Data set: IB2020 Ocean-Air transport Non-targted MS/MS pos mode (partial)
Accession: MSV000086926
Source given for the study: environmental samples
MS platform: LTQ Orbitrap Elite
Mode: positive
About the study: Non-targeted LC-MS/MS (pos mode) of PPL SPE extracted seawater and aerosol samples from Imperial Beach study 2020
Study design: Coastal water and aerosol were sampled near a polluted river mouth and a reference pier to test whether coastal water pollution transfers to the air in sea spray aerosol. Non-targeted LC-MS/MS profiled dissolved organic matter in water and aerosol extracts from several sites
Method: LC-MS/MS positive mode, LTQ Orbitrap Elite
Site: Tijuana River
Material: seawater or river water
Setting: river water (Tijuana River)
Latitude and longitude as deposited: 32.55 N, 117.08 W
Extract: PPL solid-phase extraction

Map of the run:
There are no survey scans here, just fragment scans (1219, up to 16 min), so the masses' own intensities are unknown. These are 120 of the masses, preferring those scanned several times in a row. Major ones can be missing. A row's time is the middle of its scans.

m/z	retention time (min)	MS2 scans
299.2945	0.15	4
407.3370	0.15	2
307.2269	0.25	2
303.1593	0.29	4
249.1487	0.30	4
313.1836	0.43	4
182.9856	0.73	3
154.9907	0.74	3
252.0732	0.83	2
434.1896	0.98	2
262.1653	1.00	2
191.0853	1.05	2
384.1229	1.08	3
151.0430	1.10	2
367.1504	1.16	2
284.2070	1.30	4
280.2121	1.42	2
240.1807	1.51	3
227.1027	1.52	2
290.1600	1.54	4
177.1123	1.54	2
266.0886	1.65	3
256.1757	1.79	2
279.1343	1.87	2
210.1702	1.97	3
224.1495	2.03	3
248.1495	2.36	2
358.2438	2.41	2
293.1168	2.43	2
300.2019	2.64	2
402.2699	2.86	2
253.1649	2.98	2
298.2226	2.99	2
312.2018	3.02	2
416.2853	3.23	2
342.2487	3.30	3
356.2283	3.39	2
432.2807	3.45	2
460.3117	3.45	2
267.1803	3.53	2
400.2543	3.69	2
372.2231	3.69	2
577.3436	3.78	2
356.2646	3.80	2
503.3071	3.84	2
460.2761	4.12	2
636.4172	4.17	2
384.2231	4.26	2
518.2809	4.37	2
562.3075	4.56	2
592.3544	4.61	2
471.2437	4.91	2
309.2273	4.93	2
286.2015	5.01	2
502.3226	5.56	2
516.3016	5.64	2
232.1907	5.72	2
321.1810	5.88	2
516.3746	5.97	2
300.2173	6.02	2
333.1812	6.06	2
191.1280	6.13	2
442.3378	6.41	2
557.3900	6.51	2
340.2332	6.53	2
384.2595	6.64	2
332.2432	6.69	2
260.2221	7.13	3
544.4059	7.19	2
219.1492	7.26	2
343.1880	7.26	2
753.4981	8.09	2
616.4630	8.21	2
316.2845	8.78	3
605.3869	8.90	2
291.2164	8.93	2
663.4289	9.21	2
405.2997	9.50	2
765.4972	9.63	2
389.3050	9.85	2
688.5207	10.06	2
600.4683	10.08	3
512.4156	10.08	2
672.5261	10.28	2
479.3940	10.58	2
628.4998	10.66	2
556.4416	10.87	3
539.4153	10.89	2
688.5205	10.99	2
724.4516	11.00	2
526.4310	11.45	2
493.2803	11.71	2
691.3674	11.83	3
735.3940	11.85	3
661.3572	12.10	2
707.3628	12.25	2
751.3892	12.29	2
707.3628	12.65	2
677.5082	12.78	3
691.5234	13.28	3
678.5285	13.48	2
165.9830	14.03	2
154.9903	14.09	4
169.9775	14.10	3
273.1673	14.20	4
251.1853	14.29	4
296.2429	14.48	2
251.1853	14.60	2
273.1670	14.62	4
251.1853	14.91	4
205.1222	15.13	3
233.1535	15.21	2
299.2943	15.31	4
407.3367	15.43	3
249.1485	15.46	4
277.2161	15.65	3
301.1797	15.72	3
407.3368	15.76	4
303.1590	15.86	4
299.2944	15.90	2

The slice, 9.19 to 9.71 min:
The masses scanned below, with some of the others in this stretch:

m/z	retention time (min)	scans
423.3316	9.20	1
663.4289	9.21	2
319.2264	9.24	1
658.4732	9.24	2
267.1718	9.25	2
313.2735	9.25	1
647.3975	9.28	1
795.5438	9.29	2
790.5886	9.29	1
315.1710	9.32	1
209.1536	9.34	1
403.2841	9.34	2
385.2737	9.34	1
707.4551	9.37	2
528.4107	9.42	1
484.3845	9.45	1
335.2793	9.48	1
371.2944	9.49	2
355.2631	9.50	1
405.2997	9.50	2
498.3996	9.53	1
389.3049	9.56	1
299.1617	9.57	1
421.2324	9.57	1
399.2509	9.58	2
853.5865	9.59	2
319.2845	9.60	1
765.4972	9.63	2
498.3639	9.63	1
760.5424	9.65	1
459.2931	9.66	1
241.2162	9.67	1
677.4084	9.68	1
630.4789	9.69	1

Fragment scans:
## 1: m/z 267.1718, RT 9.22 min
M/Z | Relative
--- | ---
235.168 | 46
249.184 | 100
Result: Ion formula C12H28O4P+; adduct and structure open. This scan alone may not settle the call.

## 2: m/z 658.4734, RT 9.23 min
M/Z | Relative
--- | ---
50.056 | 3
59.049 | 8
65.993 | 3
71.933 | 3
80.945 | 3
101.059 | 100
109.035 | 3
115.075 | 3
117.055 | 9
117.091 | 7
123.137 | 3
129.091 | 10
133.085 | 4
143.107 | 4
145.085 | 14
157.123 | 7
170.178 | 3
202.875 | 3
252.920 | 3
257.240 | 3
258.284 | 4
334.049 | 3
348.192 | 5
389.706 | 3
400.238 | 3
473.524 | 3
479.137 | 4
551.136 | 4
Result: Tentative composition C32H68NO12+.
Structure candidates for C32H64O12 [M+NH4]+, most likely first:
- CC(=O)OC(C)COC(C)COC(C)COC(C)COC(C)COC(C)COC(C)COC(C)COC(C)COC(C)CO (in silico) 0.06
- CC(=O)OCC(C)OCC(C)OCC(C)OCC(C)OCC(C)OCC(C)OCC(C)OCC(C)OCC(C)OCC(C)O (in silico) 0.04
- CCC(=O)OCCOCC(C)OCC(C)OCC(C)OCC(C)OCC(C)OCC(C)OCC(C)OCC(C)OCC(C)O (in silico) 0.03
- other 0.87
Annotated peaks:
- 59.049 = C3H7O+
- 101.059 = C5H9O2+
- 117.055 = C5H9O3+
- 117.091 = C6H13O2+
- 129.091 = C7H13O2+
- 145.085 = C7H13O3+

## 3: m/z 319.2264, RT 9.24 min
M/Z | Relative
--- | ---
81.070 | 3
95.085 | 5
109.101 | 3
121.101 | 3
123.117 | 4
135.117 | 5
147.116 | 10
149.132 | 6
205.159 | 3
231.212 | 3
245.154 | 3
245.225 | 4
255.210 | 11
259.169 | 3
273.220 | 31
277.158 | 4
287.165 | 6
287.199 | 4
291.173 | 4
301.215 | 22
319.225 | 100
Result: Ion formula C20H31O3+; adduct and structure open.
Annotated peaks:
- 81.070 = C6H9+
- 95.085 = C7H11+
- 109.101 = C8H13+
- 121.101 = C9H13+
- 123.117 = C9H15+
- 135.117 = C10H15+
- 147.116 = C11H15+
- 149.132 = C11H17+
- 205.159 = C14H21O+
- 245.225 = C18H29+ loss of C2H2O3
- 255.210 = C19H27+ loss of CH2O2 + H2O
- 259.169 = C17H23O2+ loss of C3H8O
- 273.220 = C19H29O+ loss of CH2O2
- 287.199 = C19H27O2+ loss of CH4O
- 301.215 = C20H29O2+ loss of H2O
- 319.225 = C20H31O3+ (precursor)

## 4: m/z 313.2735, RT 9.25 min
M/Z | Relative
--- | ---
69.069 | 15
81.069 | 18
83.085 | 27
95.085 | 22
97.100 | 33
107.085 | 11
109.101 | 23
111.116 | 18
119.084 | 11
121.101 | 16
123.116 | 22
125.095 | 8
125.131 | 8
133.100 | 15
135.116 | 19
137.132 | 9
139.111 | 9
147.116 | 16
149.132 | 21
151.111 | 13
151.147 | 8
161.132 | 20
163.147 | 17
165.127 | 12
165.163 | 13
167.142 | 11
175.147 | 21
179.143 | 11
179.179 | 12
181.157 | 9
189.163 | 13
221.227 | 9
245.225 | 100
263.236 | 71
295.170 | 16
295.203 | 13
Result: Likely the lipid FA 18:1;O methyl ester (C19H36O3, [M+H]+).
Annotated peaks:
- 69.069 = C5H9+
- 81.069 = C6H9+
- 83.085 = C6H11+
- 95.085 = C7H11+
- 97.100 = C7H13+
- 107.085 = C8H11+
- 109.101 = C8H13+
- 111.116 = C8H15+
- 119.084 = C9H11+
- 121.101 = C9H13+
- 123.116 = C9H15+
- 125.095 = C8H13O+
- 125.131 = C9H17+
- 135.116 = C10H15+
- 137.132 = C10H17+
- 139.111 = C9H15O+
- 147.116 = C11H15+
- 149.132 = C11H17+
- 151.111 = C10H15O+
- 151.147 = C11H19+
- 161.132 = C12H17+
- 163.147 = C12H19+
- 165.127 = C11H17O+
- 165.163 = C12H21+
- 167.142 = C11H19O+
- 179.179 = C13H23+
- 181.157 = C12H21O+
- 245.225 = C18H29+
- 263.236 = C18H31O+

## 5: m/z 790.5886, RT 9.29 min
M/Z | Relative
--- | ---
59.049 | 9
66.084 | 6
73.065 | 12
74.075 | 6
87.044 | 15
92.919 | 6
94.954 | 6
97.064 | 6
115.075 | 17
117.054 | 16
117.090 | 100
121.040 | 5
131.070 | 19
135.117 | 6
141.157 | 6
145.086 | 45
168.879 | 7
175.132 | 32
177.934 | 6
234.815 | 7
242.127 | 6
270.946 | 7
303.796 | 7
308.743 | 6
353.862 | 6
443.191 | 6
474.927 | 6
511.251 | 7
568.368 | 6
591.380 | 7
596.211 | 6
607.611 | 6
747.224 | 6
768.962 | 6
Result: [M+NH4]+ of C39H80O14; best candidate, uncertain: CC(O)COC(C)COC(C)COC(C)COC(C)COC(C)COC(C)COC(C)COC(C)COC(C)COC(C)COC(C)COC(C)CO. This scan alone may not settle the call.
Structure candidates for C39H80O14 [M+NH4]+, most likely first:
- CC(O)COC(C)COC(C)COC(C)COC(C)COC(C)COC(C)COC(C)COC(C)COC(C)COC(C)COC(C)COC(C)CO 0.69
- other 0.31
Annotated peaks:
- 59.049 = C3H7O+
- 73.065 = C4H9O+
- 87.044 = C4H7O2+
- 97.064 = C6H9O+
- 115.075 = C6H11O2+
- 117.054 = C5H9O3+
- 117.090 = C6H13O2+
- 131.070 = C6H11O3+
- 135.117 = C10H15+
- 145.086 = C7H13O3+
- 175.132 = C9H19O3+

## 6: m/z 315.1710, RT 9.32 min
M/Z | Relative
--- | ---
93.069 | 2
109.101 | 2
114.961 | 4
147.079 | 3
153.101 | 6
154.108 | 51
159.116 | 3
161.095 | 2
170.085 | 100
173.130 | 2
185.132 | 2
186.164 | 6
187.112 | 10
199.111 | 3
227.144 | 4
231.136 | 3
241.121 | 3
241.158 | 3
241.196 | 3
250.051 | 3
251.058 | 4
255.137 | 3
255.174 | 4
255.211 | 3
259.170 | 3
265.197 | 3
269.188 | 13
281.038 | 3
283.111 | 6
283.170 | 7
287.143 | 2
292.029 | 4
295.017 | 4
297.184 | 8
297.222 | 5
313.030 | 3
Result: Likely calcium adduct ion: CaC14H29NO4+.

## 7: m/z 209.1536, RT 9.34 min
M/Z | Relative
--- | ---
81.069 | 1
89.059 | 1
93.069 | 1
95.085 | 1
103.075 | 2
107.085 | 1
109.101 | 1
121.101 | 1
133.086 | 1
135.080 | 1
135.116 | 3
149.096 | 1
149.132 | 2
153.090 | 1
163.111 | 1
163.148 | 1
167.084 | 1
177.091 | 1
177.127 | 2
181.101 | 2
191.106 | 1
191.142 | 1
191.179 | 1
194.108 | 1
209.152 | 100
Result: Ion formula C13H21O2+; adduct and structure open.
Annotated peaks:
- 81.069 = C6H9+
- 93.069 = C7H9+
- 95.085 = C7H11+
- 103.075 = C5H11O2+
- 107.085 = C8H11+
- 109.101 = C8H13+
- 121.101 = C9H13+ loss of C4H8O2
- 135.080 = C9H11O+ loss of C4H10O
- 135.116 = C10H15+ loss of C3H6O2
- 149.096 = C10H13O+ loss of C3H8O
- 149.132 = C11H17+ loss of C2H4O2
- 153.090 = C9H13O2+ loss of C4H8
- 163.111 = C11H15O+ loss of C2H6O
- 163.148 = C12H19+ loss of CH2O2
- 177.127 = C12H17O+ loss of CH4O
- 191.142 = C13H19O+ loss of H2O
- 209.152 = C13H21O2+ (precursor)

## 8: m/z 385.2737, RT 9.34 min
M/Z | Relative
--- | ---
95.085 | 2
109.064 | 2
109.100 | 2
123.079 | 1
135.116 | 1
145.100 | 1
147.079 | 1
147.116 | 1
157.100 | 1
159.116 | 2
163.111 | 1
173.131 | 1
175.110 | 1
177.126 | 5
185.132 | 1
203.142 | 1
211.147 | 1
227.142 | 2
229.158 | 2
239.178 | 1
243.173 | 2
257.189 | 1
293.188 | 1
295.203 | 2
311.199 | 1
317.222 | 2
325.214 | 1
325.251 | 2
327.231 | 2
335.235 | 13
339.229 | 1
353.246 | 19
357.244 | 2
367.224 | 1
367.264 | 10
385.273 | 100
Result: Ion formula C25H37O3+; adduct and structure open.
Annotated peaks:
- 95.085 = C7H11+
- 109.064 = C7H9O+
- 109.100 = C8H13+
- 123.079 = C8H11O+
- 135.116 = C10H15+
- 145.100 = C11H13+
- 147.079 = C10H11O+
- 147.116 = C11H15+
- 157.100 = C12H13+
- 159.116 = C12H15+
- 163.111 = C11H15O+
- 173.131 = C13H17+
- 175.110 = C12H15O+
- 177.126 = C12H17O+
- 185.132 = C14H17+
- 203.142 = C14H19O+
- 211.147 = C16H19+
- 227.142 = C16H19O+
- 229.158 = C16H21O+
- 239.178 = C18H23+
- 243.173 = C17H23O+
- 257.189 = C18H25O+
- 295.203 = C21H27O+ loss of C4H10O2
- 311.199 = C21H27O2+ loss of C4H10O
- 325.214 = C22H29O2+ loss of C3H8O
- 325.251 = C23H33O+ loss of C2H4O2
- 327.231 = C22H31O2+ loss of C3H6O
- 335.235 = C24H31O+
- 339.229 = C23H31O2+ loss of C2H6O
- 353.246 = C24H33O2+ loss of CH4O
- 385.273 = C25H37O3+ (precursor)

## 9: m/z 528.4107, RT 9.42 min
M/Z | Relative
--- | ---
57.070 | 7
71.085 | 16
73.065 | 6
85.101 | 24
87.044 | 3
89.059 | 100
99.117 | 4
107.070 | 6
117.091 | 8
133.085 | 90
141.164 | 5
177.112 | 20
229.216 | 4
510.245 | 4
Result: Likely CCCCCCCCCCOCCOCCOCCOCCOCCOCCOCCOCCO or a close isomer (C26H54O9, [M+NH4]+).
Annotated peaks:
- 57.070 = C4H9+
- 71.085 = C5H11+
- 73.065 = C4H9O+
- 85.101 = C6H13+
- 89.059 = C4H9O2+
- 99.117 = C7H15+
- 107.070 = C4H11O3+
- 117.091 = C6H13O2+
- 141.164 = C10H21+
- 177.112 = C8H17O4+
- 229.216 = C14H29O2+

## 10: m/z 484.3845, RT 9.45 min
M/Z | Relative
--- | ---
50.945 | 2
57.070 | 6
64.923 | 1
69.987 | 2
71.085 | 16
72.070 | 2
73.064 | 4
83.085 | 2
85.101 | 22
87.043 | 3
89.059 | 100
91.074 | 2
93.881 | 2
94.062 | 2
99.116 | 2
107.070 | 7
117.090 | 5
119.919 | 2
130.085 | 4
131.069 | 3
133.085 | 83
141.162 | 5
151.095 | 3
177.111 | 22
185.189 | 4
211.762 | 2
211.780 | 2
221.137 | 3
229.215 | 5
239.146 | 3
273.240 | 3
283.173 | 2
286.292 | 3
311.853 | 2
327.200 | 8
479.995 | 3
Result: [M+NH4]+ of C24H50O8; a weak lead is CCCCCCCCCCOCCOCCOCCOCCOCCOCCOCCO or something close to it.
Annotated peaks:
- 57.070 = C4H9+
- 71.085 = C5H11+
- 73.064 = C4H9O+
- 85.101 = C6H13+
- 89.059 = C4H9O2+
- 107.070 = C4H11O3+
- 117.090 = C6H13O2+
- 141.162 = C10H21+
- 177.111 = C8H17O4+
- 229.215 = C14H29O2+
- 327.200 = C14H31O8+

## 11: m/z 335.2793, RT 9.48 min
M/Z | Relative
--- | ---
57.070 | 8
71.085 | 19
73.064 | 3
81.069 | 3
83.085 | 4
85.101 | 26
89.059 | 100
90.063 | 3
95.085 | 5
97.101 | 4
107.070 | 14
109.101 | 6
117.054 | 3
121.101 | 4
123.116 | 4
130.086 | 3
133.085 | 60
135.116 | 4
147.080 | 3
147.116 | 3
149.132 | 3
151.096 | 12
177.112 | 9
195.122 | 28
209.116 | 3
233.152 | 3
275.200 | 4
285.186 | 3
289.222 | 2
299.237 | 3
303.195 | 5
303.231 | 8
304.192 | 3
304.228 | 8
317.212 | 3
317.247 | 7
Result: C18H39O5+; most likely C18H38O5 as [M+H]+. No structure assigned. Likely class: Organooxygen compounds.
Annotated peaks:
- 57.070 = C4H9+
- 71.085 = C5H11+
- 83.085 = C6H11+
- 85.101 = C6H13+
- 95.085 = C7H11+
- 107.070 = C4H11O3+
- 109.101 = C8H13+
- 151.096 = C6H15O4+
- 195.122 = C8H19O5+

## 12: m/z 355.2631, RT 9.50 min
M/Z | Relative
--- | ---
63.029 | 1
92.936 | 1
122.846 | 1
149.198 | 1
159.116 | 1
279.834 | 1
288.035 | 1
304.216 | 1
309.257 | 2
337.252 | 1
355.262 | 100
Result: Tentative composition C24H35O2+.

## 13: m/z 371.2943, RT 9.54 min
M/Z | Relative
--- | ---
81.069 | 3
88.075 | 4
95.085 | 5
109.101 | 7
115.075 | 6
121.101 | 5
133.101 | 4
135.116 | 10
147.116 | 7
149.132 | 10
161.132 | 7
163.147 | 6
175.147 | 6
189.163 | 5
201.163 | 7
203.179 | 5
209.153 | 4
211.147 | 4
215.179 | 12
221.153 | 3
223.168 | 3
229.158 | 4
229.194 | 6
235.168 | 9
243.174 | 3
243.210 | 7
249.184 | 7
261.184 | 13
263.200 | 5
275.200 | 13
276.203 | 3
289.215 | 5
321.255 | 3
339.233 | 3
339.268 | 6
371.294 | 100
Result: Ion formula C25H39O2+; adduct and structure open.
Annotated peaks:
- 81.069 = C6H9+
- 95.085 = C7H11+
- 109.101 = C8H13+
- 115.075 = C6H11O2+
- 121.101 = C9H13+
- 135.116 = C10H15+
- 147.116 = C11H15+
- 149.132 = C11H17+
- 161.132 = C12H17+
- 163.147 = C12H19+
- 175.147 = C13H19+
- 189.163 = C14H21+
- 201.163 = C15H21+
- 203.179 = C15H23+
- 209.153 = C13H21O2+
- 211.147 = C16H19+
- 215.179 = C16H23+
- 221.153 = C14H21O2+
- 223.168 = C14H23O2+
- 229.158 = C16H21O+
- 229.194 = C17H25+
- 235.168 = C15H23O2+
- 243.210 = C18H27+
- 249.184 = C16H25O2+
- 261.184 = C17H25O2+
- 263.200 = C17H27O2+
- 275.200 = C18H27O2+ loss of C7H12
- 289.215 = C19H29O2+ loss of C6H10
- 321.255 = C24H33+
- 339.268 = C24H35O+ loss of CH4O
- 371.294 = C25H39O2+ (precursor)

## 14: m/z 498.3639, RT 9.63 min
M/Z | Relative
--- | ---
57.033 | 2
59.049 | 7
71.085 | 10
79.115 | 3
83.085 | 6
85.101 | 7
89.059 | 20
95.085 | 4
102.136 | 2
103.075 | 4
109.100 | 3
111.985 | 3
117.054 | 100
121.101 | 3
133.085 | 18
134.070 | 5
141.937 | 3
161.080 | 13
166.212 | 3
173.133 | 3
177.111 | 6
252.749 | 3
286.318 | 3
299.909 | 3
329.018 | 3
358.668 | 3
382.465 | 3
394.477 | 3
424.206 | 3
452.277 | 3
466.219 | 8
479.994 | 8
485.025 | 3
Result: C24H52NO9+; most likely C24H48O9 as [M+NH4]+. No structure assigned.
Structure candidates for C24H48O9 [M+NH4]+, most likely first:
- CCCCCCCCCOCCOCCOCCOCCOCCOCCOCC(=O)OC (in silico) 0.22
- other 0.78
Annotated peaks:
- 59.049 = C3H7O+
- 71.085 = C5H11+
- 83.085 = C6H11+
- 85.101 = C6H13+
- 89.059 = C4H9O2+
- 117.054 = C5H9O3+
- 161.080 = C7H13O4+
- 177.111 = C8H17O4+

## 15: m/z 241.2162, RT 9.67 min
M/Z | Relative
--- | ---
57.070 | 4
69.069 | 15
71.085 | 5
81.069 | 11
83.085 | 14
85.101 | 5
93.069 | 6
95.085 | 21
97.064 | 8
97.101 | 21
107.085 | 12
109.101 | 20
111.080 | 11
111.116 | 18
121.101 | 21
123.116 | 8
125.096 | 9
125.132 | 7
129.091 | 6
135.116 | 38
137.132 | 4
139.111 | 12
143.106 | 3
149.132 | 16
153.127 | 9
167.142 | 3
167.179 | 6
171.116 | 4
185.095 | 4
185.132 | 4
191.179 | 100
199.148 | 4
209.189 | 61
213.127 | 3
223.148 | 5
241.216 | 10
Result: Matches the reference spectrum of FA 14:1 methyl ester: C15H28O2, ion [M+H]+. Double-bond position and branching are not determined.
Annotated peaks:
- 71.085 = C5H11+
- 81.069 = C6H9+
- 83.085 = C6H11+
- 85.101 = C6H13+
- 93.069 = C7H9+
- 95.085 = C7H11+
- 97.064 = C6H9O+
- 97.101 = C7H13+
- 107.085 = C8H11+
- 109.101 = C8H13+
- 111.080 = C7H11O+
- 111.116 = C8H15+
- 121.101 = C9H13+
- 123.116 = C9H15+
- 125.096 = C8H13O+
- 125.132 = C9H17+
- 129.091 = C7H13O2+
- 137.132 = C10H17+
- 139.111 = C9H15O+
- 143.106 = C8H15O2+ loss of C7H14
- 153.127 = C10H17O+ loss of C5H12O
- 167.142 = C11H19O+ loss of C4H10O
- 167.179 = C12H23+ loss of C3H6O2
- 191.179 = C14H23+
- 209.189 = C14H25O+ loss of CH4O
- 241.216 = C15H29O2+ (precursor)

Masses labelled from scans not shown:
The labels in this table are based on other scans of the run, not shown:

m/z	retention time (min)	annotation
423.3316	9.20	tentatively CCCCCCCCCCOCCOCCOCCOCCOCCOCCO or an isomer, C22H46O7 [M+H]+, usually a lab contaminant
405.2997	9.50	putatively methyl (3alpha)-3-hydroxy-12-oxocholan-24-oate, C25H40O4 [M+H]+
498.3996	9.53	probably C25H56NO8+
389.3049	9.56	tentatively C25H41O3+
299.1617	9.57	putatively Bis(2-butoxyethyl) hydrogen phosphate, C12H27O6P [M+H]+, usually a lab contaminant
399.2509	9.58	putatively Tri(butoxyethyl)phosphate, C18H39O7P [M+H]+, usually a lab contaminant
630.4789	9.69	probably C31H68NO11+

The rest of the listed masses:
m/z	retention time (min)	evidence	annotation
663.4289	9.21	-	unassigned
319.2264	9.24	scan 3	C20H31O3+
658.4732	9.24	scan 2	tentatively C32H68NO12+
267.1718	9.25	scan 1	probably C12H28O4P+
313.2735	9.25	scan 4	likely FA 18:1;O methyl ester, C19H36O3 [M+H]+
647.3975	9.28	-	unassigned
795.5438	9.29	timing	probably [M+Na]+ of the molecule that gives 790.5886 (C39H80O14), usually a lab contaminant
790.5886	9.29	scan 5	tentatively CC(O)COC(C)COC(C)COC(C)COC(C)COC(C)COC(C)COC(C)COC(C)COC(C)COC(C)COC(C)COC(C)CO, C39H80O14 [M+NH4]+, usually a lab contaminant
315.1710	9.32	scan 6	probably a calcium adduct ion
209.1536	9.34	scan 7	C13H21O2+
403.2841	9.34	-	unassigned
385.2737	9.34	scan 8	C25H37O3+
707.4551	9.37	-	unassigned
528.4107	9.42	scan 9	likely CCCCCCCCCCOCCOCCOCCOCCOCCOCCOCCOCCO or an isomer, C26H54O9 [M+NH4]+, usually a lab contaminant
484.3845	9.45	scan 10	tentatively CCCCCCCCCCOCCOCCOCCOCCOCCOCCOCCO or an isomer, C24H50O8 [M+NH4]+, usually a lab contaminant
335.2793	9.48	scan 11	probably C18H38O5 [M+H]+
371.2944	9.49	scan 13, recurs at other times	C25H39O2+ (perhaps background, or a peak's tail)
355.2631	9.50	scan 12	tentatively C24H35O2+
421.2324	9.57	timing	probably [M+Na]+ of the molecule that gives 399.2509 (putatively Tri(butoxyethyl)phosphate), usually a lab contaminant
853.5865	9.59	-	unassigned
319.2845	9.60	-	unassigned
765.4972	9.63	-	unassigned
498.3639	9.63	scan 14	probably C24H48O9 [M+NH4]+
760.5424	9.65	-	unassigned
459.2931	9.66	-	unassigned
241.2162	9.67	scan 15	putatively FA 14:1 methyl ester, C15H28O2 [M+H]+
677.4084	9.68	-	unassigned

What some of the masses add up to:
- At 9.29 min, 2 masses probably come from one molecule, tentatively CC(O)COC(C)COC(C)COC(C)COC(C)COC(C)COC(C)COC(C)COC(C)COC(C)COC(C)COC(C)COC(C)CO (C39H80O14), usually a lab contaminant: 790.5886 [M+NH4]+ and 795.5438 [M+Na]+.
- At 9.58 min, 2 masses probably come from one molecule, putatively Tri(butoxyethyl)phosphate (C18H39O7P), usually a lab contaminant: 399.2509 [M+H]+ and 421.2324 [M+Na]+.